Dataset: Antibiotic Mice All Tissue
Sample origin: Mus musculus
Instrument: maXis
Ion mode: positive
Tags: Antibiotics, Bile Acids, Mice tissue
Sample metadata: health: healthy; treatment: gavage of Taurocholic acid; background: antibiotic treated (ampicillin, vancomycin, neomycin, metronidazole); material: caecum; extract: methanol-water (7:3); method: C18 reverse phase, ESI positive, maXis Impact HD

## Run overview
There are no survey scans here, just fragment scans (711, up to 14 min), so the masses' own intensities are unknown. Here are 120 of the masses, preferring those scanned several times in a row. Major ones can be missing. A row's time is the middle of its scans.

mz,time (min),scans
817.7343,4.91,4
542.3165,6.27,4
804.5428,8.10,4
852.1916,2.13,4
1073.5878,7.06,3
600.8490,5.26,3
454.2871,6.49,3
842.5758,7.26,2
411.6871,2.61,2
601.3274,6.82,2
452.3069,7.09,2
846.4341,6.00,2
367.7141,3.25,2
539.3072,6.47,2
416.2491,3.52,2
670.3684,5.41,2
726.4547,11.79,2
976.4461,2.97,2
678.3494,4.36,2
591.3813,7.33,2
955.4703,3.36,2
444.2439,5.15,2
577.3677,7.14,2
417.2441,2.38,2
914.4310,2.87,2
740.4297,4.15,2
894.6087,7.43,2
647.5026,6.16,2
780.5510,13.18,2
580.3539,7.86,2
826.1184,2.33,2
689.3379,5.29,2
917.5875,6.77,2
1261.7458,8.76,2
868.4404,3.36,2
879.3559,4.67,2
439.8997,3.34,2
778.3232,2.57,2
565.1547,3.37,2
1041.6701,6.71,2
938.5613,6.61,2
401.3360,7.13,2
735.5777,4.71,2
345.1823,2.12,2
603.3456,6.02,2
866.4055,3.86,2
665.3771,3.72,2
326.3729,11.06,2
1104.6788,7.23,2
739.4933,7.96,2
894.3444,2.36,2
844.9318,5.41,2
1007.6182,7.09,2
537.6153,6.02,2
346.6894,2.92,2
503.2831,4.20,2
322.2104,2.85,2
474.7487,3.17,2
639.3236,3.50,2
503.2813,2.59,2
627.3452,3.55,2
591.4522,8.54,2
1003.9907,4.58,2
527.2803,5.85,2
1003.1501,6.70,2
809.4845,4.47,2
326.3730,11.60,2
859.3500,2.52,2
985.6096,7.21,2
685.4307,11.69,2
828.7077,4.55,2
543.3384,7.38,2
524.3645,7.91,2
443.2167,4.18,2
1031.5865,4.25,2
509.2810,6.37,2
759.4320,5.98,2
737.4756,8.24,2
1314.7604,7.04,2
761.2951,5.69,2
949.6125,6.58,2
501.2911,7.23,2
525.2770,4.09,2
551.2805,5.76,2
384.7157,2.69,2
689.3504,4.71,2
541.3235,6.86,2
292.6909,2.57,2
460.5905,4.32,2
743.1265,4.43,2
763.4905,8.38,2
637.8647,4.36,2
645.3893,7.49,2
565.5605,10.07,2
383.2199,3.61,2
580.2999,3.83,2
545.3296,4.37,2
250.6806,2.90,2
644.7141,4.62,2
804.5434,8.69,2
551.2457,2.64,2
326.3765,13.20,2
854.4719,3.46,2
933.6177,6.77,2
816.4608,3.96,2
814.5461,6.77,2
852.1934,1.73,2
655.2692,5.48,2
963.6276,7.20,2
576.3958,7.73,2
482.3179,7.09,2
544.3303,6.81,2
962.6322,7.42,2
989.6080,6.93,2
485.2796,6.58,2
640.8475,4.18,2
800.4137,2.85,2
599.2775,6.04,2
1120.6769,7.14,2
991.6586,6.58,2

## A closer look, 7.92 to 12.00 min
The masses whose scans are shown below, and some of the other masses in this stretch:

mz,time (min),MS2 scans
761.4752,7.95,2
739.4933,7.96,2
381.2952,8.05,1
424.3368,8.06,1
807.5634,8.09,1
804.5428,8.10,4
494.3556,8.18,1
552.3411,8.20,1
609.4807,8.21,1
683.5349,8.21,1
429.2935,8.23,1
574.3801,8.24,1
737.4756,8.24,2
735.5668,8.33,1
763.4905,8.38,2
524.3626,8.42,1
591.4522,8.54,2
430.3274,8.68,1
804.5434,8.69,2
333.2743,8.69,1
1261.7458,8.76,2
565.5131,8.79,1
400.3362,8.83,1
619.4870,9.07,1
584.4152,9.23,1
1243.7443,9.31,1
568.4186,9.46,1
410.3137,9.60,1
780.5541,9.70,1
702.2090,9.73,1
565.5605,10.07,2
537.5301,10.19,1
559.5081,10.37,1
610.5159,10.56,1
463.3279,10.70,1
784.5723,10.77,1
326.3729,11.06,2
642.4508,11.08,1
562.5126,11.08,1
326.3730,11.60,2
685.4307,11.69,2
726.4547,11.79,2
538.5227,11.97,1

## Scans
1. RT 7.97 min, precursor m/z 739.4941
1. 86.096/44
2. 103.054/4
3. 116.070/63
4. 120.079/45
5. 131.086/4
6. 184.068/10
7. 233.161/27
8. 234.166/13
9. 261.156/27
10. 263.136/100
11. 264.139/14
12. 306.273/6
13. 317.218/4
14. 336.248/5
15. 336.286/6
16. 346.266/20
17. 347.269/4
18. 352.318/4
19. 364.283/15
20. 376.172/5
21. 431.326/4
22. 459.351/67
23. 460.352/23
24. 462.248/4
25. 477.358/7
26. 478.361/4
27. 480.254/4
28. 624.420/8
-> Best ion formula, uncertain: C42H67N4O7+. A better scan would help confirm this.
Annotated peaks:
  86.096 = C5H12N+
  116.070 = C5H10NO2+
  233.161 = C9H21N4O3+
  261.156 = C10H21N4O4+
  263.136 = C9H19N4O5+
  306.273 = C15H36N3O3+
  317.218 = C14H29N4O4+
  336.248 = C15H34N3O5+
  336.286 = C16H38N3O4+
  346.266 = C26H34+•
  352.318 = C22H42NO2+
  376.172 = C20H26NO6+
  431.326 = C26H43N2O3+
  459.351 = C23H47N4O5+
  462.248 = C25H36NO7+
  624.420 = C38H58NO6+

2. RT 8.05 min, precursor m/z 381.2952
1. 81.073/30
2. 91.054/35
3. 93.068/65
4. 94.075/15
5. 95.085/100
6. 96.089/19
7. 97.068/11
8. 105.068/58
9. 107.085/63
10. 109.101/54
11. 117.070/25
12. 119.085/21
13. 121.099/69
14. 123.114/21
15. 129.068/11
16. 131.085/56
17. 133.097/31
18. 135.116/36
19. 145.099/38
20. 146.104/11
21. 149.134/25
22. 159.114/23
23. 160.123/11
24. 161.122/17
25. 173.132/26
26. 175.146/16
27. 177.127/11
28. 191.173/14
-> Low-mass fragments fit 173.132 C13H17+, 135.116 C10H15+, 131.085 C10H11+, 119.085 C9H11+, 117.070 C9H9+, 109.101 C8H13+, 107.085 C8H11+, 95.085 C7H11+, 91.054 C7H7+. No formula scored well. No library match.

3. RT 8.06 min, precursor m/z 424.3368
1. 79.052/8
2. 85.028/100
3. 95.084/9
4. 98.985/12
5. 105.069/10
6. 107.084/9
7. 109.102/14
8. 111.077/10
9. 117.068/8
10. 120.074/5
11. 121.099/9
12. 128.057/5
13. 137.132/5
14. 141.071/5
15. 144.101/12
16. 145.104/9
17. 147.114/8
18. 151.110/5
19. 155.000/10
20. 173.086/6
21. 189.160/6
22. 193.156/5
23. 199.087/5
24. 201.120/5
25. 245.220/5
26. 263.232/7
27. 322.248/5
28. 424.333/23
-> Low-mass fragments fit 109.102 C8H13+, 85.028 C4H5O2+. No formula scored well. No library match.

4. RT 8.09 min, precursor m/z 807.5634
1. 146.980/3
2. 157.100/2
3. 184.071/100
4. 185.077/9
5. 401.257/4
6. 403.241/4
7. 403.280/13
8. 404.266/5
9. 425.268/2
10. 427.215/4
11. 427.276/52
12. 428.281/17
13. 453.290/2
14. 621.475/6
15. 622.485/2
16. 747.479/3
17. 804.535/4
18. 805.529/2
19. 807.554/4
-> Best ion formula, uncertain: C45H80N2O8P+.
Annotated peaks:
  807.554 = C45H80N2O8P+ precursor

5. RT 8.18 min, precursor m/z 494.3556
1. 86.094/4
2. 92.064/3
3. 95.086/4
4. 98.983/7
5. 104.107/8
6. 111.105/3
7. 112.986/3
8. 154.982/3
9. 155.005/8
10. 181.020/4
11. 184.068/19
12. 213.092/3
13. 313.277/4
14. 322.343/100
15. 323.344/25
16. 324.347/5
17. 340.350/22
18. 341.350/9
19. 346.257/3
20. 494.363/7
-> Best ion formula, uncertain: C25H53NO6P+. A better scan would help confirm this.

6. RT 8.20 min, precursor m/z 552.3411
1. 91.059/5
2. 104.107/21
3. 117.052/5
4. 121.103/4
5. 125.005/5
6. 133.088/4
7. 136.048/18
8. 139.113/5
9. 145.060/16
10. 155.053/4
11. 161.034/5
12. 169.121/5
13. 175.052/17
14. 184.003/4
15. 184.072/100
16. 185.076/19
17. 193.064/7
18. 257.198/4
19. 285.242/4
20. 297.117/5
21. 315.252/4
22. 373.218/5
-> Low-mass fragments fit 145.060 C5H9N2O3+, 104.107 C5H14NO+. No formula scored well. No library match.

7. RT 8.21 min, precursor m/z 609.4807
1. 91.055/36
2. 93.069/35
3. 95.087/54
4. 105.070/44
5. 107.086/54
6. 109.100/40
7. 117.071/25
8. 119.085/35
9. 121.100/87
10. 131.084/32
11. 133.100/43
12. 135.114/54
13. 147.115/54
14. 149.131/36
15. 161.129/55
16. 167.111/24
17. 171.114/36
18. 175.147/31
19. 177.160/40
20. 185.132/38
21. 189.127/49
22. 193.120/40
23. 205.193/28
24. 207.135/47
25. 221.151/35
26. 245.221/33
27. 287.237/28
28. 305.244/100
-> Possibly a dimer of the ion at 305.244. Low-mass fragments fit 117.071 C9H9+, 107.086 C8H11+, 105.070 C8H9+, 95.087 C7H11+, 91.055 C7H7+. No formula scored well. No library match.

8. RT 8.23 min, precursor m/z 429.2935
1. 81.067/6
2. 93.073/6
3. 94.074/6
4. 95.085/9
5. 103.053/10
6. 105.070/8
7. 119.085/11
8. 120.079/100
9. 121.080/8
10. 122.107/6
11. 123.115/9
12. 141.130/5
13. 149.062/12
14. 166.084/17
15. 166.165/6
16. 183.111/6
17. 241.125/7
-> Low-mass fragments fit 119.085 C9H11+, 105.070 C8H9+, 95.085 C7H11+. No formula scored well. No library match.

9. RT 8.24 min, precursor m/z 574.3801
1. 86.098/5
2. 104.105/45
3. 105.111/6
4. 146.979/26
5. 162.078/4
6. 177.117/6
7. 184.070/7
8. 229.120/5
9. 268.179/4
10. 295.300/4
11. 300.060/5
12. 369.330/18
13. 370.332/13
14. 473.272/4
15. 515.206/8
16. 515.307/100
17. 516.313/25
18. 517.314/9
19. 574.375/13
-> Likely formula C28H58NO7P ([M+Na]+, ion C28H58NNaO7P+). Likely class: Glycerophospholipids.
Annotated peaks:
  295.300 = C20H39O+
  370.332 = C22H44NO3+
  515.307 = C25H49NaO7P+ (loss of C3H9N)

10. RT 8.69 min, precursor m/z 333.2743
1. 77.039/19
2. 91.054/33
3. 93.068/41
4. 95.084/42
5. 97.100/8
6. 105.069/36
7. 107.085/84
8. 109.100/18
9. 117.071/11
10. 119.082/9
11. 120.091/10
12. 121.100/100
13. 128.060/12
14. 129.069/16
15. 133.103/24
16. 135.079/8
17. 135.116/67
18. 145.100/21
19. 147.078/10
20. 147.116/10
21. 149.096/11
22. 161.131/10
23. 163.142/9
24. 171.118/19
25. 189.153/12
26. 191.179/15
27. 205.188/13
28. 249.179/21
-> Low-mass fragments fit 117.071 C9H9+, 107.085 C8H11+, 91.054 C7H7+, 77.039 C6H5+. Formula candidates: C17H37N2O4+ 0.10. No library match.

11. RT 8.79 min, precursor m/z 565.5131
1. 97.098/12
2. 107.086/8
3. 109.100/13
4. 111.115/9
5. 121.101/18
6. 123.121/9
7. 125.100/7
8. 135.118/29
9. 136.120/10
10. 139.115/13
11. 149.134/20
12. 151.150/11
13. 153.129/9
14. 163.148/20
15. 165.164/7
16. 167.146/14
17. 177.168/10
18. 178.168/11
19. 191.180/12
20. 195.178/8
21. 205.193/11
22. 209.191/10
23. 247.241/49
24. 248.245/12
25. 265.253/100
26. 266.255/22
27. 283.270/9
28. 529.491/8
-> Low-mass fragments fit 165.164 C12H21+, 163.148 C12H19+, 121.101 C9H13+, 107.086 C8H11+. No formula scored well. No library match.

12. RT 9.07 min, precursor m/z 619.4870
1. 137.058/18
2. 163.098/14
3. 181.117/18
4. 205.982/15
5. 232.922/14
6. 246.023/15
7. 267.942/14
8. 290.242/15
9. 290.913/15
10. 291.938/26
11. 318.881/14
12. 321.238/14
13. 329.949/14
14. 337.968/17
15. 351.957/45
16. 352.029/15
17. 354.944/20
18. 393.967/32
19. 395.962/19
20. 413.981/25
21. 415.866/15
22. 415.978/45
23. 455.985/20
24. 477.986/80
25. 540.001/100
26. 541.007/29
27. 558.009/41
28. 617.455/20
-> Best ion formula, uncertain: C36H68NaO6+. This spectrum alone may not be enough to confirm it. Much of the strong signal is not assigned to this ion.

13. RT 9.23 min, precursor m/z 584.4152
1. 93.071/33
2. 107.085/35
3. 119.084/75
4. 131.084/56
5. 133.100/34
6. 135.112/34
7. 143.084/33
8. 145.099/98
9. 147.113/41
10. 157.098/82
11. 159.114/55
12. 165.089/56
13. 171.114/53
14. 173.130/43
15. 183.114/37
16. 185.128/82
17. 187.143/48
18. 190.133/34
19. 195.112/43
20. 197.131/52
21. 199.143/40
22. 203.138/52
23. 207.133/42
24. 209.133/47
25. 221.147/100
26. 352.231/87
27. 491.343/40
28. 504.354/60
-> Low-mass fragments fit 135.112 C5H15N2O2+, 133.100 C10H13+. No formula scored well. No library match.

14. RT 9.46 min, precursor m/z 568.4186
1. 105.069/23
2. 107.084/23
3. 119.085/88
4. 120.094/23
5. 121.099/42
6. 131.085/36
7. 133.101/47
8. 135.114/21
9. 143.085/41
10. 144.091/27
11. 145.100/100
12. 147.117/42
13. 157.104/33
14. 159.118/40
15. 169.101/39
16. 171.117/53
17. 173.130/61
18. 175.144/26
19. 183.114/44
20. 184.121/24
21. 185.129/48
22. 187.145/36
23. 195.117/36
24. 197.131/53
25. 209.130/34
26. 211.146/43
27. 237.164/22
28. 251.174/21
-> Low-mass fragments fit 171.117 C13H15+, 169.101 C13H13+, 147.117 C11H15+, 145.100 C11H13+, 143.085 C11H11+, 133.101 C10H13+, 119.085 C9H11+. Formula candidates: C30H59NNaO7+ 0.12. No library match.

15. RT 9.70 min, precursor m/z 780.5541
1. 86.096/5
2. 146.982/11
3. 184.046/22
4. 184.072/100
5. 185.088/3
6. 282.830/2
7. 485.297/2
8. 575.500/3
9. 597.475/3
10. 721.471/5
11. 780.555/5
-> Best ion formula, uncertain: C42H80NNaO8P+. Likely class: Glycerophospholipids.
Annotated peaks:
  86.096 = C5H12N+
  146.982 = C2H5NaO4P+
  721.471 = C39H71NaO8P+ (loss of C3H9N)
  780.555 = C42H80NNaO8P+ precursor

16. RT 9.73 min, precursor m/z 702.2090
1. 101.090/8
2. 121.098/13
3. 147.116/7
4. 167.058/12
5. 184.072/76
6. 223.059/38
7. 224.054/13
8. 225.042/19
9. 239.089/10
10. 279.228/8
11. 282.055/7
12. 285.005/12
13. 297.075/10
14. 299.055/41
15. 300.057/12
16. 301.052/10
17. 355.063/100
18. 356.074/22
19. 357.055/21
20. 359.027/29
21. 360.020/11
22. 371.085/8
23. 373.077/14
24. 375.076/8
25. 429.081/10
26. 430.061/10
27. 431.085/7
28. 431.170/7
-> Reads as siloxane background ion. A better scan would help confirm this.

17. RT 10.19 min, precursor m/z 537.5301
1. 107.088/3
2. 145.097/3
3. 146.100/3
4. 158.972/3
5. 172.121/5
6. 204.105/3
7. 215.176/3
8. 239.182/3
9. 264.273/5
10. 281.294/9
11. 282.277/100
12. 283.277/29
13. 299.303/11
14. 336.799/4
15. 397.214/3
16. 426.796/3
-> [M+H]+ of C34H68N2O2; a weak lead is N-[2-(hexadecanoylamino)ethyl]hexadecanamide, CCCCCCCCCCCCCCCC(=O)NCCNC(=O)CCCCCCCCCCCCCCC or something close to it. Likely class: Fatty Acyls.
Annotated peaks:
  281.294 = C18H37N2+
  282.277 = C18H36NO+
  299.303 = C18H39N2O+

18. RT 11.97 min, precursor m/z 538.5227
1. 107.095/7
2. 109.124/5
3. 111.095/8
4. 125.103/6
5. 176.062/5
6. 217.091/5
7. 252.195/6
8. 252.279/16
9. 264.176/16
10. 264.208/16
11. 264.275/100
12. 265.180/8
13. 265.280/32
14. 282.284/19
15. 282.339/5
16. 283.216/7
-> Best ion formula, uncertain: C34H68NO3+. A better scan would help confirm this. Much of the strong signal is not assigned to this ion.

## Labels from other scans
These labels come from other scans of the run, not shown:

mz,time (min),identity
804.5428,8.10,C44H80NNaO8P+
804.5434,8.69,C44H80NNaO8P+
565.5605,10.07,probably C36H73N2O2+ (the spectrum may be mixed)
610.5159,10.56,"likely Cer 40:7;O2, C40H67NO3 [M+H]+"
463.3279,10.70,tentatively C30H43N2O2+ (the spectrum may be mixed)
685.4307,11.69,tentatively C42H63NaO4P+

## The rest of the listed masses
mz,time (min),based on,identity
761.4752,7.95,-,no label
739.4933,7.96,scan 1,tentatively C42H67N4O7+
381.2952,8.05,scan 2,no label
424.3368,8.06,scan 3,no label
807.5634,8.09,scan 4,tentatively C45H80N2O8P+
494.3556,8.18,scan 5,tentatively C25H53NO6P+
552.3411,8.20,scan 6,no label
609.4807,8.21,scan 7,no label
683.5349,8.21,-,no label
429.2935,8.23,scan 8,no label
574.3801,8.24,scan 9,probably C28H58NO7P [M+Na]+
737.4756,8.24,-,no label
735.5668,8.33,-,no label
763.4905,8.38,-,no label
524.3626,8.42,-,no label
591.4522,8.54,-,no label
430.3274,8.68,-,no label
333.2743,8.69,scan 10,no label
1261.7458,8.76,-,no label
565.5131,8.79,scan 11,no label
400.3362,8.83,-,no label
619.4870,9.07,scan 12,tentatively C36H68NaO6+ (the spectrum may be mixed)
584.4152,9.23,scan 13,no label
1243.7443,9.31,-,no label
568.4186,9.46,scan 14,no label
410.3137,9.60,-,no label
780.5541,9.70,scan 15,tentatively C42H80NNaO8P+
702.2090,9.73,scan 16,probably a siloxane background ion
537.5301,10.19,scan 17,"tentatively N-[2-(hexadecanoylamino)ethyl]hexadecanamide or an isomer, C34H68N2O2 [M+H]+, usually a lab contaminant"
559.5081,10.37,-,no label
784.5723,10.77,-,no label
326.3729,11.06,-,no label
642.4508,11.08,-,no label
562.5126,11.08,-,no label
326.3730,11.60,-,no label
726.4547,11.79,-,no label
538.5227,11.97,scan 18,tentatively C34H68NO3+ (the spectrum may be mixed)